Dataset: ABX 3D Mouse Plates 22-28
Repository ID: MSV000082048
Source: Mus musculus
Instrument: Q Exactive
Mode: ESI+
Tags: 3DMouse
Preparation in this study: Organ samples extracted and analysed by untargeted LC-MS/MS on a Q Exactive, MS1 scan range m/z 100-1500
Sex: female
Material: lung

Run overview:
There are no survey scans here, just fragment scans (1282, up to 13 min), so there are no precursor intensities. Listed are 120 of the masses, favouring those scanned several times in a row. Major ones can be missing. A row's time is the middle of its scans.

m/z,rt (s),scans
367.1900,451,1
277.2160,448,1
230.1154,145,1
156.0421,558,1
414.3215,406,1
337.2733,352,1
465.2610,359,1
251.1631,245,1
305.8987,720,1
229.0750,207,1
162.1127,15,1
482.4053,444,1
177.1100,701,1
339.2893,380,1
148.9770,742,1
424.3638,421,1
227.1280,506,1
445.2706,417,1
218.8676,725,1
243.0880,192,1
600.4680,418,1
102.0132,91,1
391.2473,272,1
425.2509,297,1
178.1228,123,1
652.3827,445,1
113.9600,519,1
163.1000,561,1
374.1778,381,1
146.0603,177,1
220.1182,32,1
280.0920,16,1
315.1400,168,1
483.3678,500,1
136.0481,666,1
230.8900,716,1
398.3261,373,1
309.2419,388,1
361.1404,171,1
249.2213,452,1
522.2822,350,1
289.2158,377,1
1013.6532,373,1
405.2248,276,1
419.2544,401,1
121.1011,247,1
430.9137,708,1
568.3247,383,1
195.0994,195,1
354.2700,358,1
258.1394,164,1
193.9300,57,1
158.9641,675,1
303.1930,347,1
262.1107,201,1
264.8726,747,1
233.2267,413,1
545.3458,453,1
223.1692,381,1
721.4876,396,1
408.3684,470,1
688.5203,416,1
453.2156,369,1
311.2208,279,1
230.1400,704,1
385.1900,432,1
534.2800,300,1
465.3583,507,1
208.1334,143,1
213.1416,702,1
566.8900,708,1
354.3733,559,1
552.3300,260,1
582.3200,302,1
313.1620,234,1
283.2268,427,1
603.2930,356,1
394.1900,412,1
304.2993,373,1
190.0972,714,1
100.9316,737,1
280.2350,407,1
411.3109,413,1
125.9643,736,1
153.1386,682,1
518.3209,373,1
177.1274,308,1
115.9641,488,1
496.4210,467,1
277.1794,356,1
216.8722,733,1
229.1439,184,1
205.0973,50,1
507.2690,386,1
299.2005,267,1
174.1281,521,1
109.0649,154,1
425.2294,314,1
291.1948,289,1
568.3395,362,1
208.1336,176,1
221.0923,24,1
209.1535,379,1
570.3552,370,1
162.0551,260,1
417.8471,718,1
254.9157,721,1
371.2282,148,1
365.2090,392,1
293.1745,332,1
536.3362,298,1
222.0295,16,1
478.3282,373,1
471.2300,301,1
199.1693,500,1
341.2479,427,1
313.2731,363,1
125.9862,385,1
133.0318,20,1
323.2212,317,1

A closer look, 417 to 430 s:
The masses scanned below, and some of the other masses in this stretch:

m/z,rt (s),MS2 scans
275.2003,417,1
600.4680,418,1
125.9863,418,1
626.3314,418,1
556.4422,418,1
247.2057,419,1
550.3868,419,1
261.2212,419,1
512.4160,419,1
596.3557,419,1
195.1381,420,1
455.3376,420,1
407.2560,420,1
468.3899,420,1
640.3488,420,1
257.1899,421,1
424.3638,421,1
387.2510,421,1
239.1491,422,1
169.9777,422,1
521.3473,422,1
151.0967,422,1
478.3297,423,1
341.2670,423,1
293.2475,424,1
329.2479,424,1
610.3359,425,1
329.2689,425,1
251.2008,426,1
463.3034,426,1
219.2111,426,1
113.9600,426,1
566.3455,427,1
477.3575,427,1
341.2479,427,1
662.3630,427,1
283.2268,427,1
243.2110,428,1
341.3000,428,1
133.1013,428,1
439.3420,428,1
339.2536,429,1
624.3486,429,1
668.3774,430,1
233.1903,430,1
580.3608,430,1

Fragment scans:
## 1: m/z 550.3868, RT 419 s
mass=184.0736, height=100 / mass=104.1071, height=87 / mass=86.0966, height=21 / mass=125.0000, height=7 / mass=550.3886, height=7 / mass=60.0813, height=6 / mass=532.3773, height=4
Lipid: LPC 20:1 (C28H56NO7P, [M+H]+). Double-bond position and branching are not determined.
Assigned peaks:
60.0813: C3H10N+
86.0966: C5H12N+
104.1071: C5H14NO+
125.0000: C2H6O4P+
184.0736: C5H15NO4P+
532.3773: C28H55NO6P+ (H2O lost)
550.3886: C28H57NO7P+ precursor

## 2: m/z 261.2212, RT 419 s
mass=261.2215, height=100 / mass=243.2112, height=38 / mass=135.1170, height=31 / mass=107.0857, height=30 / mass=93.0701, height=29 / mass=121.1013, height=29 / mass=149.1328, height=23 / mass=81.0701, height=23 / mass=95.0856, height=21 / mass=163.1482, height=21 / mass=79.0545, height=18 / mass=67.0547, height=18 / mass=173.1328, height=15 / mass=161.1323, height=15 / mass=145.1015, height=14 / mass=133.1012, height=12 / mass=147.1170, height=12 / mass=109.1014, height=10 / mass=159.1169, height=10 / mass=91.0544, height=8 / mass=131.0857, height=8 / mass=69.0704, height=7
Composition C18H29O+; not identified further.
Assigned peaks:
67.0547: C5H7+ (C13H22O lost)
69.0704: C5H9+ (C13H20O lost)
79.0545: C6H7+ (C12H22O lost)
81.0701: C6H9+ (C12H20O lost)
91.0544: C7H7+ (C11H22O lost)
93.0701: C7H9+ (C11H20O lost)
95.0856: C7H11+ (C11H18O lost)
107.0857: C8H11+ (C10H18O lost)
109.1014: C8H13+ (C10H16O lost)
121.1013: C9H13+ (C9H16O lost)
131.0857: C10H11+ (C8H18O lost)
133.1012: C10H13+ (C8H16O lost)
135.1170: C10H15+ (C8H14O lost)
145.1015: C11H13+ (C7H16O lost)
147.1170: C11H15+ (C7H14O lost)
149.1328: C11H17+ (C7H12O lost)
159.1169: C12H15+ (C6H14O lost)
161.1323: C12H17+ (C6H12O lost)
163.1482: C12H19+ (C6H10O lost)
173.1328: C13H17+ (C5H12O lost)
243.2112: C18H27+ (H2O lost)
261.2215: C18H29O+ precursor

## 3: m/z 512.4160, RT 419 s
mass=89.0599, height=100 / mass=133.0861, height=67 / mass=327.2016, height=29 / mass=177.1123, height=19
Ion C26H58NO8+, likely [M+NH4]+ of C26H54O8; structure open.
Assigned peaks:
89.0599: C4H9O2+
133.0861: C6H13O3+
177.1123: C8H17O4+
327.2016: C14H31O8+ (C12H27N lost)

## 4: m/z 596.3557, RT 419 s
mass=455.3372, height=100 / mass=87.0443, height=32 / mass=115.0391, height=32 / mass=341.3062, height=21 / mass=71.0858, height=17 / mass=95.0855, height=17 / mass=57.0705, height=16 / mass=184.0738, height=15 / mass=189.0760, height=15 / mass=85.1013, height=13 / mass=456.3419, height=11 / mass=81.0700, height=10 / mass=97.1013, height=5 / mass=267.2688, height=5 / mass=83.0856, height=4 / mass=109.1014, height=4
Composition C28H55NO10P+; not identified further.
Assigned peaks:
57.0705: C4H9+
71.0858: C5H11+
81.0700: C6H9+
83.0856: C6H11+
85.1013: C6H13+
87.0443: C4H7O2+
95.0855: C7H11+
97.1013: C7H13+
109.1014: C8H13+
115.0391: C5H7O3+
184.0738: C5H15NO4P+
189.0760: C8H13O5+
267.2688: C18H35O+
341.3062: C21H41O3+
455.3372: C26H47O6+ (C2H8NO4P lost)

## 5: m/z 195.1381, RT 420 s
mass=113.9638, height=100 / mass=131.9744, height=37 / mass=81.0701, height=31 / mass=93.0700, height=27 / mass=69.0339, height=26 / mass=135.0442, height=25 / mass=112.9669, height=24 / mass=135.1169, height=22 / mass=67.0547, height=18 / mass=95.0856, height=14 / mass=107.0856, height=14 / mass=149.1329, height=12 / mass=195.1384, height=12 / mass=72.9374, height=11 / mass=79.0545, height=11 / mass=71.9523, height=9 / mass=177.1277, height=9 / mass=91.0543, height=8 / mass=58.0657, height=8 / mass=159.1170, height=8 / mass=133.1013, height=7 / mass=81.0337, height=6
Composition C12H19O2+; not identified further.

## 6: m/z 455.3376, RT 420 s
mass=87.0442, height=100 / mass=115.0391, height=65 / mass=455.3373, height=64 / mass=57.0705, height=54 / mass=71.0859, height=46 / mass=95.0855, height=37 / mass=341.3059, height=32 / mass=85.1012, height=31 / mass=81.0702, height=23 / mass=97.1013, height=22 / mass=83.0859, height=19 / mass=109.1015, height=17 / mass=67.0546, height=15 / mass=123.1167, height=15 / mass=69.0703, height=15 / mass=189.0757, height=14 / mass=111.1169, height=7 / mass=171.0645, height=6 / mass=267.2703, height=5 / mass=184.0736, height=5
Ion formula probably C26H47O6+.
Assigned peaks:
57.0705: C4H9+
67.0546: C5H7+
69.0703: C5H9+
71.0859: C5H11+
81.0702: C6H9+
83.0859: C6H11+
85.1012: C6H13+
87.0442: C4H7O2+
95.0855: C7H11+
97.1013: C7H13+
109.1015: C8H13+
111.1169: C8H15+
115.0391: C5H7O3+
123.1167: C9H15+
171.0645: C8H11O4+
189.0757: C8H13O5+
341.3059: C21H41O3+ (C5H6O3 lost)
455.3373: C26H47O6+ precursor

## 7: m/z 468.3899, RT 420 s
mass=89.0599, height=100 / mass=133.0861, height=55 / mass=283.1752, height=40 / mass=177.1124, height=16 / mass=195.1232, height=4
Ion C24H54NO7+, likely [M+NH4]+ of C24H50O7; structure open.
Ranked candidates for C24H50O7 [M+NH4]+:
Hexaethylene glycol monododecyl ether, CCCCCCCCCCCCOCCOCCOCCOCCOCCOCCO, p=15%
CCCCCCCCCCC(C)OCCOCCOCCOCCOCCOCCO (in silico), p=5%
CCCCCCCC(CCCC)OCCOCCOCCOCCOCCOCCO, p=4%
something else, p=76%
Assigned peaks:
195.1232: C8H19O5+
283.1752: C12H27O7+ (C12H27N lost)

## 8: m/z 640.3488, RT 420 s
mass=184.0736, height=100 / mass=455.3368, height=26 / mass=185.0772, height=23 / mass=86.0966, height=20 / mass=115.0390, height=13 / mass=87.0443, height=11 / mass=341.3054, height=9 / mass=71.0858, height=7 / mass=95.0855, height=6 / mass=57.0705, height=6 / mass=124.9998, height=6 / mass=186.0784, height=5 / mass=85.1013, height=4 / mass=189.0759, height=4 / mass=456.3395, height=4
Fragments with one fitting formula: 115.0390 C5H7O3+, 95.0855 C7H11+, 87.0443 C4H7O2+, 86.0966 C5H12N+, 71.0858 C5H11+, 57.0705 C4H9+.

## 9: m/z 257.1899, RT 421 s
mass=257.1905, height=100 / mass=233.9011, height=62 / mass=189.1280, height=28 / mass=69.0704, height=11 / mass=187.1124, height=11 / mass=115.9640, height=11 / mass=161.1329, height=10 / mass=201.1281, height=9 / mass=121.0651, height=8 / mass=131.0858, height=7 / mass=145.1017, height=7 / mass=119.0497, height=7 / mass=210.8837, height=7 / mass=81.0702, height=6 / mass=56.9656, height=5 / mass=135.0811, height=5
Composition C18H25O+; not identified further.
Assigned peaks:
69.0704: C5H9+ (C13H16O lost)
81.0702: C6H9+ (C12H16O lost)
119.0497: C8H7O+ (C10H18 lost)
121.0651: C8H9O+ (C10H16 lost)
131.0858: C10H11+ (C8H14O lost)
135.0811: C9H11O+ (C9H14 lost)
145.1017: C11H13+ (C7H12O lost)
161.1329: C12H17+ (C6H8O lost)
187.1124: C13H15O+ (C5H10 lost)
189.1280: C13H17O+ (C5H8 lost)
201.1281: C14H17O+ (C4H8 lost)
257.1905: C18H25O+ precursor

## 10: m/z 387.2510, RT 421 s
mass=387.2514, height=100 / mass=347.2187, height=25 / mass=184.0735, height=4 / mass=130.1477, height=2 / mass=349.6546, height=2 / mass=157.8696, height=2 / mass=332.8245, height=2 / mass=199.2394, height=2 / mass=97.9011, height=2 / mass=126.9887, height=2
Ion C22H36NaO4+, likely [M+Na]+ of C22H36O4; structure open.
Assigned peaks:
347.2187: C19H32NaO4+ (C3H4 lost)
387.2514: C22H36NaO4+ precursor

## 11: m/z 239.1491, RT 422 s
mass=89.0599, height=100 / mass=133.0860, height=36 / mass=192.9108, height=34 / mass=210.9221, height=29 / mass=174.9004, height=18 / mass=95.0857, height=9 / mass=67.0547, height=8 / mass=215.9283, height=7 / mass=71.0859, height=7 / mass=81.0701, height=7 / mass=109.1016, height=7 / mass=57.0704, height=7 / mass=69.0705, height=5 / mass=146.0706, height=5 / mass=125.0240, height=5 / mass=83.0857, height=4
Composition C10H23O6+; not identified further. Class: Organooxygen compounds. May be an in-source fragment.
Assigned peaks:
57.0704: C4H9+ (C6H14O6 lost)
67.0547: C5H7+
69.0705: C5H9+
71.0859: C5H11+ (C5H12O6 lost)
81.0701: C6H9+
83.0857: C6H11+
89.0599: C4H9O2+ (C6H14O4 lost)
95.0857: C7H11+
109.1016: C8H13+
133.0860: C6H13O3+ (C4H10O3 lost)

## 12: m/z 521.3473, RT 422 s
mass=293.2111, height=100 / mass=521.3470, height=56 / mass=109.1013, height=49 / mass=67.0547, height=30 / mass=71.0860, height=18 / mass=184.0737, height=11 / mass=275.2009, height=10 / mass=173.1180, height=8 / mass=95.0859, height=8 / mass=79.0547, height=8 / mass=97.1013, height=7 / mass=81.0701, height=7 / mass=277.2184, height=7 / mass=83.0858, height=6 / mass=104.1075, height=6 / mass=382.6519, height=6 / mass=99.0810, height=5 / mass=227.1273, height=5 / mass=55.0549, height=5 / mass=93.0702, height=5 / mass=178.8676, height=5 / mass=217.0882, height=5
Tentative formulas, best first: C30H49O7+ 0.84. If right, neutral C30H48O7, [M+H]+. Under C30H49O7+: peaks explained: 293.2111 C18H29O3+, 275.2009 C18H27O2+, 227.1273 C12H19O4+, 173.1180 C9H17O3+, 109.1013 C8H13+, 99.0810 C6H11O+, 97.1013 C7H13+, 95.0859 C7H11+, 93.0702 C7H9+, 83.0858 C6H11+, 81.0701 C6H9+, 79.0547 C6H7+, 71.0860 C5H11+, 67.0547 C5H7+, 55.0549 C4H7+.

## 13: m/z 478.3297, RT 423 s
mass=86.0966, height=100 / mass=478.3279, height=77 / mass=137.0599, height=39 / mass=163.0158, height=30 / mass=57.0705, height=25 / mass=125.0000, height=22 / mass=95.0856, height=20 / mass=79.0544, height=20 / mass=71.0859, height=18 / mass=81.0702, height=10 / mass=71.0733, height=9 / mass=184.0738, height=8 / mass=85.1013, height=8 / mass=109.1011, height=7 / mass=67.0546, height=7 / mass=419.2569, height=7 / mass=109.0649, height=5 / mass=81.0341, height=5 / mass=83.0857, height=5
Probably LPC 16:0, C24H50NO7P, as [M+H-H2O]+.
Assigned peaks:
57.0705: C4H9+
67.0546: C5H7+
71.0859: C5H11+
79.0544: C6H7+
81.0341: C5H5O+
81.0702: C6H9+
83.0857: C6H11+
85.1013: C6H13+
86.0966: C5H12N+
95.0856: C7H11+
109.0649: C7H9O+
109.1011: C8H13+
125.0000: C2H6O4P+
137.0599: C8H9O2+
163.0158: C5H8O4P+
184.0738: C5H15NO4P+
419.2569: C21H40O6P+ (C3H9N lost)
478.3279: C24H49NO6P+ precursor

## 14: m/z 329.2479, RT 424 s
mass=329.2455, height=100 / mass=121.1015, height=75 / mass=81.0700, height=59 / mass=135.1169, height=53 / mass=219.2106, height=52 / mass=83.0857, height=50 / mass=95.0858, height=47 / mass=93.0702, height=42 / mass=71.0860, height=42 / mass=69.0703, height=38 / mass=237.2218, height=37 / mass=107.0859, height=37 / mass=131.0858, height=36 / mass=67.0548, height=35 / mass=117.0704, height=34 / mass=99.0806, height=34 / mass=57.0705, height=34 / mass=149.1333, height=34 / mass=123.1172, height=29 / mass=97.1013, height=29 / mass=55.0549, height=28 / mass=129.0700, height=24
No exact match. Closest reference: MG 16:1 ([M+H-H2O]+ 311.2581), shifted by +17.9906 (+F -H). (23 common, 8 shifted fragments) That gives C19H34FO3+. Probably a fluorinated form; the site is not known. Treat the relationship as a lead only.
Assigned peaks:
55.0549: C4H7+
57.0705: C4H9+
67.0548: C5H7+
69.0703: C5H9+
71.0860: C5H11+
81.0700: C6H9+
83.0857: C6H11+
95.0858: C7H11+
97.1013: C7H13+
99.0806: C6H11O+
123.1172: C9H15+
129.0700: C10H9+
135.1169: C10H15+ (C9H19FO3 lost)
219.2106: C16H27+ (C3H7FO3 lost)
237.2218: C16H29O+ (C3H5FO2 lost)
329.2455: C19H34FO3+ precursor

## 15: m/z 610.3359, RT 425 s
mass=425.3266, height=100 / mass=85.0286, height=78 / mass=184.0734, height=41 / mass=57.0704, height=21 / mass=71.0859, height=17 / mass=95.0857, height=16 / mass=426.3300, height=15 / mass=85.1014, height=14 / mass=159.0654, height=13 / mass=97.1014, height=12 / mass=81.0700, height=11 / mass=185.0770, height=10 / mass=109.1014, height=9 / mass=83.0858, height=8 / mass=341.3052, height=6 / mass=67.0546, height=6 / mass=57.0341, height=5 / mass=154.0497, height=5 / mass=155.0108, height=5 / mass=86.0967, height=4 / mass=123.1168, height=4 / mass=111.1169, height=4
A weak lead: PS 22:1;O, C28H52NO11P, [M+H]+.
Assigned peaks:
57.0341: C3H5O+
57.0704: C4H9+
67.0546: C5H7+
71.0859: C5H11+
81.0700: C6H9+
83.0858: C6H11+
85.0286: C4H5O2+
85.1014: C6H13+
86.0967: C5H12N+
95.0857: C7H11+
97.1014: C7H13+
109.1014: C8H13+
111.1169: C8H15+
123.1168: C9H15+
154.0497: C7H8NO3+
155.0108: C3H8O5P+
159.0654: C7H11O4+
184.0734: C5H15NO4P+
341.3052: C21H41O3+
425.3266: C25H45O5+ (C3H8NO6P lost)

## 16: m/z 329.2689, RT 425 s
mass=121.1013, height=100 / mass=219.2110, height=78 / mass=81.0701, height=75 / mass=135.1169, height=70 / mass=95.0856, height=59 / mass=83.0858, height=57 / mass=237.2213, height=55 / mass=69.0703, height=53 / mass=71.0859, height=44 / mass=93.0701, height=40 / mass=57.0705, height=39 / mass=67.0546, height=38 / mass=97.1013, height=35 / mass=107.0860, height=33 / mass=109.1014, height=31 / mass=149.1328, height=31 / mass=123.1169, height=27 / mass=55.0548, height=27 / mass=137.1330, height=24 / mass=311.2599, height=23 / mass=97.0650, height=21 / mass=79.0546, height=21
Ion C19H37O4+, likely [M+H]+ of C19H36O4; structure open.
Assigned peaks:
55.0548: C4H7+
57.0705: C4H9+
67.0546: C5H7+
69.0703: C5H9+
71.0859: C5H11+
79.0546: C6H7+
81.0701: C6H9+
83.0858: C6H11+
93.0701: C7H9+
95.0856: C7H11+
97.0650: C6H9O+
97.1013: C7H13+
107.0860: C8H11+
109.1014: C8H13+
121.1013: C9H13+
123.1169: C9H15+
135.1169: C10H15+
137.1330: C10H17+ (C9H20O4 lost)
149.1328: C11H17+
219.2110: C16H27+
237.2213: C16H29O+ (C3H8O3 lost)

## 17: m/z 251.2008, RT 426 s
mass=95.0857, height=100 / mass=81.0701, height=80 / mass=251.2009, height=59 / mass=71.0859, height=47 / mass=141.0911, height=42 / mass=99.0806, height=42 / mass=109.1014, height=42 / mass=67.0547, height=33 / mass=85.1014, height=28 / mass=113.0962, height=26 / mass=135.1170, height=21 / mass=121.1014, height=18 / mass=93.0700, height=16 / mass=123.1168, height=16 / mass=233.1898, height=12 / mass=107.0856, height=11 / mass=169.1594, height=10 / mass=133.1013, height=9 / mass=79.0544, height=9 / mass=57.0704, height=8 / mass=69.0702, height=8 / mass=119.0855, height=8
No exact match. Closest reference: FA 18:2;O ([M+H-H2O]+ 279.2319), shifted by -28.0313 (-C2H4). 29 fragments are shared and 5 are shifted. Ion formula C16H27O2+. The formula is firmer than the structure.
Assigned peaks:
57.0704: C4H9+ (C12H18O2 lost)
67.0547: C5H7+ (C11H20O2 lost)
69.0702: C5H9+ (C11H18O2 lost)
71.0859: C5H11+ (C11H16O2 lost)
79.0544: C6H7+ (C10H20O2 lost)
81.0701: C6H9+ (C10H18O2 lost)
85.1014: C6H13+ (C10H14O2 lost)
93.0700: C7H9+ (C9H18O2 lost)
95.0857: C7H11+ (C9H16O2 lost)
99.0806: C6H11O+ (C10H16O lost)
107.0856: C8H11+ (C8H16O2 lost)
109.1014: C8H13+ (C8H14O2 lost)
113.0962: C7H13O+ (C9H14O lost)
119.0855: C9H11+ (C7H16O2 lost)
121.1014: C9H13+ (C7H14O2 lost)
123.1168: C9H15+ (C7H12O2 lost)
133.1013: C10H13+ (C6H14O2 lost)
135.1170: C10H15+ (C6H12O2 lost)
233.1898: C16H25O+ (H2O lost)
251.2009: C16H27O2+ precursor

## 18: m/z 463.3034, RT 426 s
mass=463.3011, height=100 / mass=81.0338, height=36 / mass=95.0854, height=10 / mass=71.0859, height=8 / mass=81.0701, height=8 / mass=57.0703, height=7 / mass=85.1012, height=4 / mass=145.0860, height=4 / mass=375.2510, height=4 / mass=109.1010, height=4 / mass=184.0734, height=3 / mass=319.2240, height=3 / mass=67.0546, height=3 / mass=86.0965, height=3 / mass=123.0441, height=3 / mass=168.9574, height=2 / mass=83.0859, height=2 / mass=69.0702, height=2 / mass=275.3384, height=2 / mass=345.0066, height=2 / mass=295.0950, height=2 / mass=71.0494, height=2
Ion formula probably C25H44NaO6+. This ion alone may not settle the call.
Assigned peaks:
57.0703: C4H9+
67.0546: C5H7+
69.0702: C5H9+
71.0494: C4H7O+
71.0859: C5H11+
81.0338: C5H5O+
81.0701: C6H9+
83.0859: C6H11+
85.1012: C6H13+
95.0854: C7H11+
109.1010: C8H13+
123.0441: C7H7O2+
145.0860: C7H13O3+
319.2240: C18H32NaO3+ (C7H12O3 lost)
375.2510: C21H36NaO4+ (C4H8O2 lost)
463.3011: C25H44NaO6+ precursor

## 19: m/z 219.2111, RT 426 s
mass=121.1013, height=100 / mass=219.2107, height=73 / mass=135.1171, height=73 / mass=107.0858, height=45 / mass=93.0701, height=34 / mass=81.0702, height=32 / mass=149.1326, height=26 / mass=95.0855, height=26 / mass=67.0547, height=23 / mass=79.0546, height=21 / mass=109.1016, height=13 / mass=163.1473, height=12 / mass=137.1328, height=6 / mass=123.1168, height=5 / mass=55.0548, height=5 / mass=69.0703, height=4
Composition C16H27+; not identified further. May be an in-source fragment.
Assigned peaks:
55.0548: C4H7+ (C12H20 lost)
67.0547: C5H7+ (C11H20 lost)
69.0703: C5H9+ (C11H18 lost)
79.0546: C6H7+ (C10H20 lost)
81.0702: C6H9+ (C10H18 lost)
93.0701: C7H9+ (C9H18 lost)
95.0855: C7H11+ (C9H16 lost)
107.0858: C8H11+ (C8H16 lost)
109.1016: C8H13+ (C8H14 lost)
121.1013: C9H13+ (C7H14 lost)
123.1168: C9H15+ (C7H12 lost)
135.1171: C10H15+ (C6H12 lost)
137.1328: C10H17+ (C6H10 lost)
149.1326: C11H17+ (C5H10 lost)
163.1473: C12H19+ (C4H8 lost)
219.2107: C16H27+ precursor

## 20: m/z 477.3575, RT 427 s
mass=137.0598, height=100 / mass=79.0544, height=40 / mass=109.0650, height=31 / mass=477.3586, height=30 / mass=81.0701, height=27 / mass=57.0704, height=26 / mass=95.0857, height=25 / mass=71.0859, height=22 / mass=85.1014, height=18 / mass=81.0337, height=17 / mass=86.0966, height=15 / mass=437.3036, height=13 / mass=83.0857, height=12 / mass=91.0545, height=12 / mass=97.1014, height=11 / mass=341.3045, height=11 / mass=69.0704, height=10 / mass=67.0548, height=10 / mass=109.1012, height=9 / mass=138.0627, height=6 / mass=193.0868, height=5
The ion is best explained as C29H49O5+.
Assigned peaks:
57.0704: C4H9+
67.0548: C5H7+
69.0704: C5H9+
71.0859: C5H11+
79.0544: C6H7+
81.0337: C5H5O+
81.0701: C6H9+
83.0857: C6H11+
85.1014: C6H13+
91.0545: C7H7+
95.0857: C7H11+
97.1014: C7H13+
109.0650: C7H9O+
109.1012: C8H13+
137.0598: C8H9O2+
193.0868: C11H13O3+
341.3045: C21H41O3+ (C8H8O2 lost)
477.3586: C29H49O5+ precursor

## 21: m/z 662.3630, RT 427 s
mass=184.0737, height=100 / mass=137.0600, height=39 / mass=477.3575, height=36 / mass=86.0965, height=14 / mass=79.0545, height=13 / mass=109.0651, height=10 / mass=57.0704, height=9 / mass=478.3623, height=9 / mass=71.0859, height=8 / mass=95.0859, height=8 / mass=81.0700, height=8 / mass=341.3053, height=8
A weak lead: PS 26:3;O, C32H56NO11P, [M+H]+.
Assigned peaks:
57.0704: C4H9+
71.0859: C5H11+
79.0545: C6H7+
81.0700: C6H9+
86.0965: C5H12N+
95.0859: C7H11+
109.0651: C7H9O+
137.0600: C8H9O2+
184.0737: C5H15NO4P+
341.3053: C21H41O3+
477.3575: C29H49O5+ (C3H8NO6P lost)

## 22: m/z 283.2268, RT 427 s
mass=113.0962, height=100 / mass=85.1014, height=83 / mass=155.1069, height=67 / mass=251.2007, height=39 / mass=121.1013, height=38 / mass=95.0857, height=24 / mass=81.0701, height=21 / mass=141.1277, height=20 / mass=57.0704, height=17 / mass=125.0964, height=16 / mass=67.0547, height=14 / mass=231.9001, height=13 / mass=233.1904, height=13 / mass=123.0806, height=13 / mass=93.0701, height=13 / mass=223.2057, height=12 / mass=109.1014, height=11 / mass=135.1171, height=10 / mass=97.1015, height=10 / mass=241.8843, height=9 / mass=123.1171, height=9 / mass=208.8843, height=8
A weak lead: FA 16:2;O methyl ester, C17H30O3, [M+H]+.
Assigned peaks:
57.0704: C4H9+
67.0547: C5H7+
81.0701: C6H9+
85.1014: C6H13+ (C11H18O3 lost)
93.0701: C7H9+ (C10H22O3 lost)
95.0857: C7H11+ (C10H20O3 lost)
97.1015: C7H13+ (C10H18O3 lost)
109.1014: C8H13+ (C9H18O3 lost)
113.0962: C7H13O+ (C10H18O2 lost)
121.1013: C9H13+ (C8H18O3 lost)
123.0806: C8H11O+ (C9H20O2 lost)
123.1171: C9H15+ (C8H16O3 lost)
125.0964: C8H13O+ (C9H18O2 lost)
135.1171: C10H15+ (C7H16O3 lost)
141.1277: C9H17O+ (C8H14O2 lost)
155.1069: C9H15O2+ (C8H16O lost)
223.2057: C15H27O+ (C2H4O2 lost)
233.1904: C16H25O+
251.2007: C16H27O2+ (CH4O lost)

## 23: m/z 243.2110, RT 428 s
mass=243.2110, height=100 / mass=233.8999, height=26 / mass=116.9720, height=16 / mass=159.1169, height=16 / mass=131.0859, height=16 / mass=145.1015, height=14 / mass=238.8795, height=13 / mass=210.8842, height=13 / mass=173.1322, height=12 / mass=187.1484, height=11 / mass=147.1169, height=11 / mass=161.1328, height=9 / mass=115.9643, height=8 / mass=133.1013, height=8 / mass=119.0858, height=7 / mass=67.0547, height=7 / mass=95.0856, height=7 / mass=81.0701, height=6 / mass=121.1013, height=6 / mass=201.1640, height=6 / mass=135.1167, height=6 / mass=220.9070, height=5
Composition C18H27+; not identified further. This scan alone may not settle the call.
Assigned peaks:
67.0547: C5H7+ (C13H20 lost)
81.0701: C6H9+ (C12H18 lost)
95.0856: C7H11+ (C11H16 lost)
119.0858: C9H11+ (C9H16 lost)
121.1013: C9H13+ (C9H14 lost)
131.0859: C10H11+ (C8H16 lost)
133.1013: C10H13+ (C8H14 lost)
135.1167: C10H15+ (C8H12 lost)
145.1015: C11H13+ (C7H14 lost)
147.1169: C11H15+ (C7H12 lost)
159.1169: C12H15+ (C6H12 lost)
161.1328: C12H17+ (C6H10 lost)
173.1322: C13H17+ (C5H10 lost)
187.1484: C14H19+ (C4H8 lost)
201.1640: C15H21+ (C3H6 lost)
243.2110: C18H27+ precursor

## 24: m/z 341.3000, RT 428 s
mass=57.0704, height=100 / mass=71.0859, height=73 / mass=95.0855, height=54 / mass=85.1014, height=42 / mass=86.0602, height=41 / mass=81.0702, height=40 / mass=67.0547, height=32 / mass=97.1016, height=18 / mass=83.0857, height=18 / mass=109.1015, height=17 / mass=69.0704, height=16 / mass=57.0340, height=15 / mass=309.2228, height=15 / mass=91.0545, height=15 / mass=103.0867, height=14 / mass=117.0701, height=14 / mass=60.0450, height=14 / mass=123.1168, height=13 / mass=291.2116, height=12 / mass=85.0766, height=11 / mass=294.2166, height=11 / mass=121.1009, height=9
Fragments with one fitting formula: 123.1168 C9H15+, 121.1009 C9H13+, 117.0701 C9H9+, 109.1015 C8H13+, 103.0867 C4H11N2O+, 97.1016 C7H13+, 95.0855 C7H11+, 91.0545 C7H7+, 86.0602 C4H8NO+, 85.1014 C6H13+, 85.0766 C4H9N2+, 83.0857 C6H11+, 81.0702 C6H9+, 71.0859 C5H11+, 69.0704 C5H9+, 67.0547 C5H7+, 60.0450 C2H6NO+, 57.0704 C4H9+, 57.0340 C3H5O+.

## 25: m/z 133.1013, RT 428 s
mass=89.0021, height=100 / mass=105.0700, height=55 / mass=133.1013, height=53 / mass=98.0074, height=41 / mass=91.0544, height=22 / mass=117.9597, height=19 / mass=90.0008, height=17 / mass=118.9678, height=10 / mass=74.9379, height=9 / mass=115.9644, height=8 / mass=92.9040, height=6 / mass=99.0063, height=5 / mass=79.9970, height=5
Composition C10H13+; not identified further. Some main peaks are unassigned, so the spectrum may be mixed.

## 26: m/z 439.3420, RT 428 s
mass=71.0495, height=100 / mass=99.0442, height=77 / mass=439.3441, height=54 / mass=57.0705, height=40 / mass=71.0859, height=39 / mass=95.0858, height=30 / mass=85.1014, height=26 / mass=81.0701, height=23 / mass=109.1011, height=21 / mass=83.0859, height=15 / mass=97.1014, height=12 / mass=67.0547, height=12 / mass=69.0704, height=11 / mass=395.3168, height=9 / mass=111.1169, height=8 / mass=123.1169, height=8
Composition C26H47O5+; not identified further. May be an in-source fragment.
Assigned peaks:
57.0705: C4H9+
67.0547: C5H7+
69.0704: C5H9+
71.0495: C4H7O+
71.0859: C5H11+
81.0701: C6H9+
83.0859: C6H11+
85.1014: C6H13+
95.0858: C7H11+
97.1014: C7H13+
99.0442: C5H7O2+
109.1011: C8H13+
111.1169: C8H15+
123.1169: C9H15+
395.3168: C24H43O4+ (C2H4O lost)
439.3441: C26H47O5+ precursor

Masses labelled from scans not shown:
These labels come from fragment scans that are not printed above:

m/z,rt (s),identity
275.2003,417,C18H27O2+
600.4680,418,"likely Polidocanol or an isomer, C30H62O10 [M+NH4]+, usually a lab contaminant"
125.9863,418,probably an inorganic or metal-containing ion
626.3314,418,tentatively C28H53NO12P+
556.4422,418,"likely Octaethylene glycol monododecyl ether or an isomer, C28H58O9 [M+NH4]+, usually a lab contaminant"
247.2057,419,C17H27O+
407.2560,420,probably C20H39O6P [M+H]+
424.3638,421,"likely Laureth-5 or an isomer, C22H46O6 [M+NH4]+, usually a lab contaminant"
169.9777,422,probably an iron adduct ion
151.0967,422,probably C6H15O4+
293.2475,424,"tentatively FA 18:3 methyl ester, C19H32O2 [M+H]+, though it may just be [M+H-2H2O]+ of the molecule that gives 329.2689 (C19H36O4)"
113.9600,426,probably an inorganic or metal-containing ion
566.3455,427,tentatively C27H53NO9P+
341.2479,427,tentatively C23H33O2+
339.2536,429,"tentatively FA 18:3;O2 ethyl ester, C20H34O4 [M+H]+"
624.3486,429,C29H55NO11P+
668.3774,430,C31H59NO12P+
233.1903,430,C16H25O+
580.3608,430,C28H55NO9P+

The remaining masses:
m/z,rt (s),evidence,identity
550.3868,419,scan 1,"LPC 20:1, C28H56NO7P [M+H]+"
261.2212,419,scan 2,C18H29O+
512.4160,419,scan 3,"probably C26H54O8 [M+NH4]+, in a PEG-type series, so probably a contaminant"
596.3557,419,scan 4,C28H55NO10P+
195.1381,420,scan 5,probably C12H19O2+
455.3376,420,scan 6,tentatively C26H47O6+
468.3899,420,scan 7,"probably C24H50O7 [M+NH4]+, in a PEG-type series, so probably a contaminant"
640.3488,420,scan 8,unassigned
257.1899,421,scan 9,C18H25O+
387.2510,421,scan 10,probably C22H36O4 [M+Na]+
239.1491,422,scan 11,C10H23O6+
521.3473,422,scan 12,unassigned
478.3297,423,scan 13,"likely LPC 16:0, C24H50NO7P [M+H-H2O]+"
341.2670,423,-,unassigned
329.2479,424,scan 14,C19H34FO3+
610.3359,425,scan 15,"tentatively PS 22:1;O, C28H52NO11P [M+H]+"
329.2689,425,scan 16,probably C19H36O4 [M+H]+
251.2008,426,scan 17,C16H27O2+
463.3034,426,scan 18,tentatively C25H44NaO6+
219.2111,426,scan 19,C16H27+
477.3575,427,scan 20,C29H49O5+
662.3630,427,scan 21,"tentatively PS 26:3;O, C32H56NO11P [M+H]+"
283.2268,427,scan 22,"tentatively FA 16:2;O methyl ester, C17H30O3 [M+H]+"
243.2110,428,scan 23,probably C18H27+
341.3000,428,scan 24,unassigned
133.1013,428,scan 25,probably C10H13+ (the spectrum may be mixed)
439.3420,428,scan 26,C26H47O5+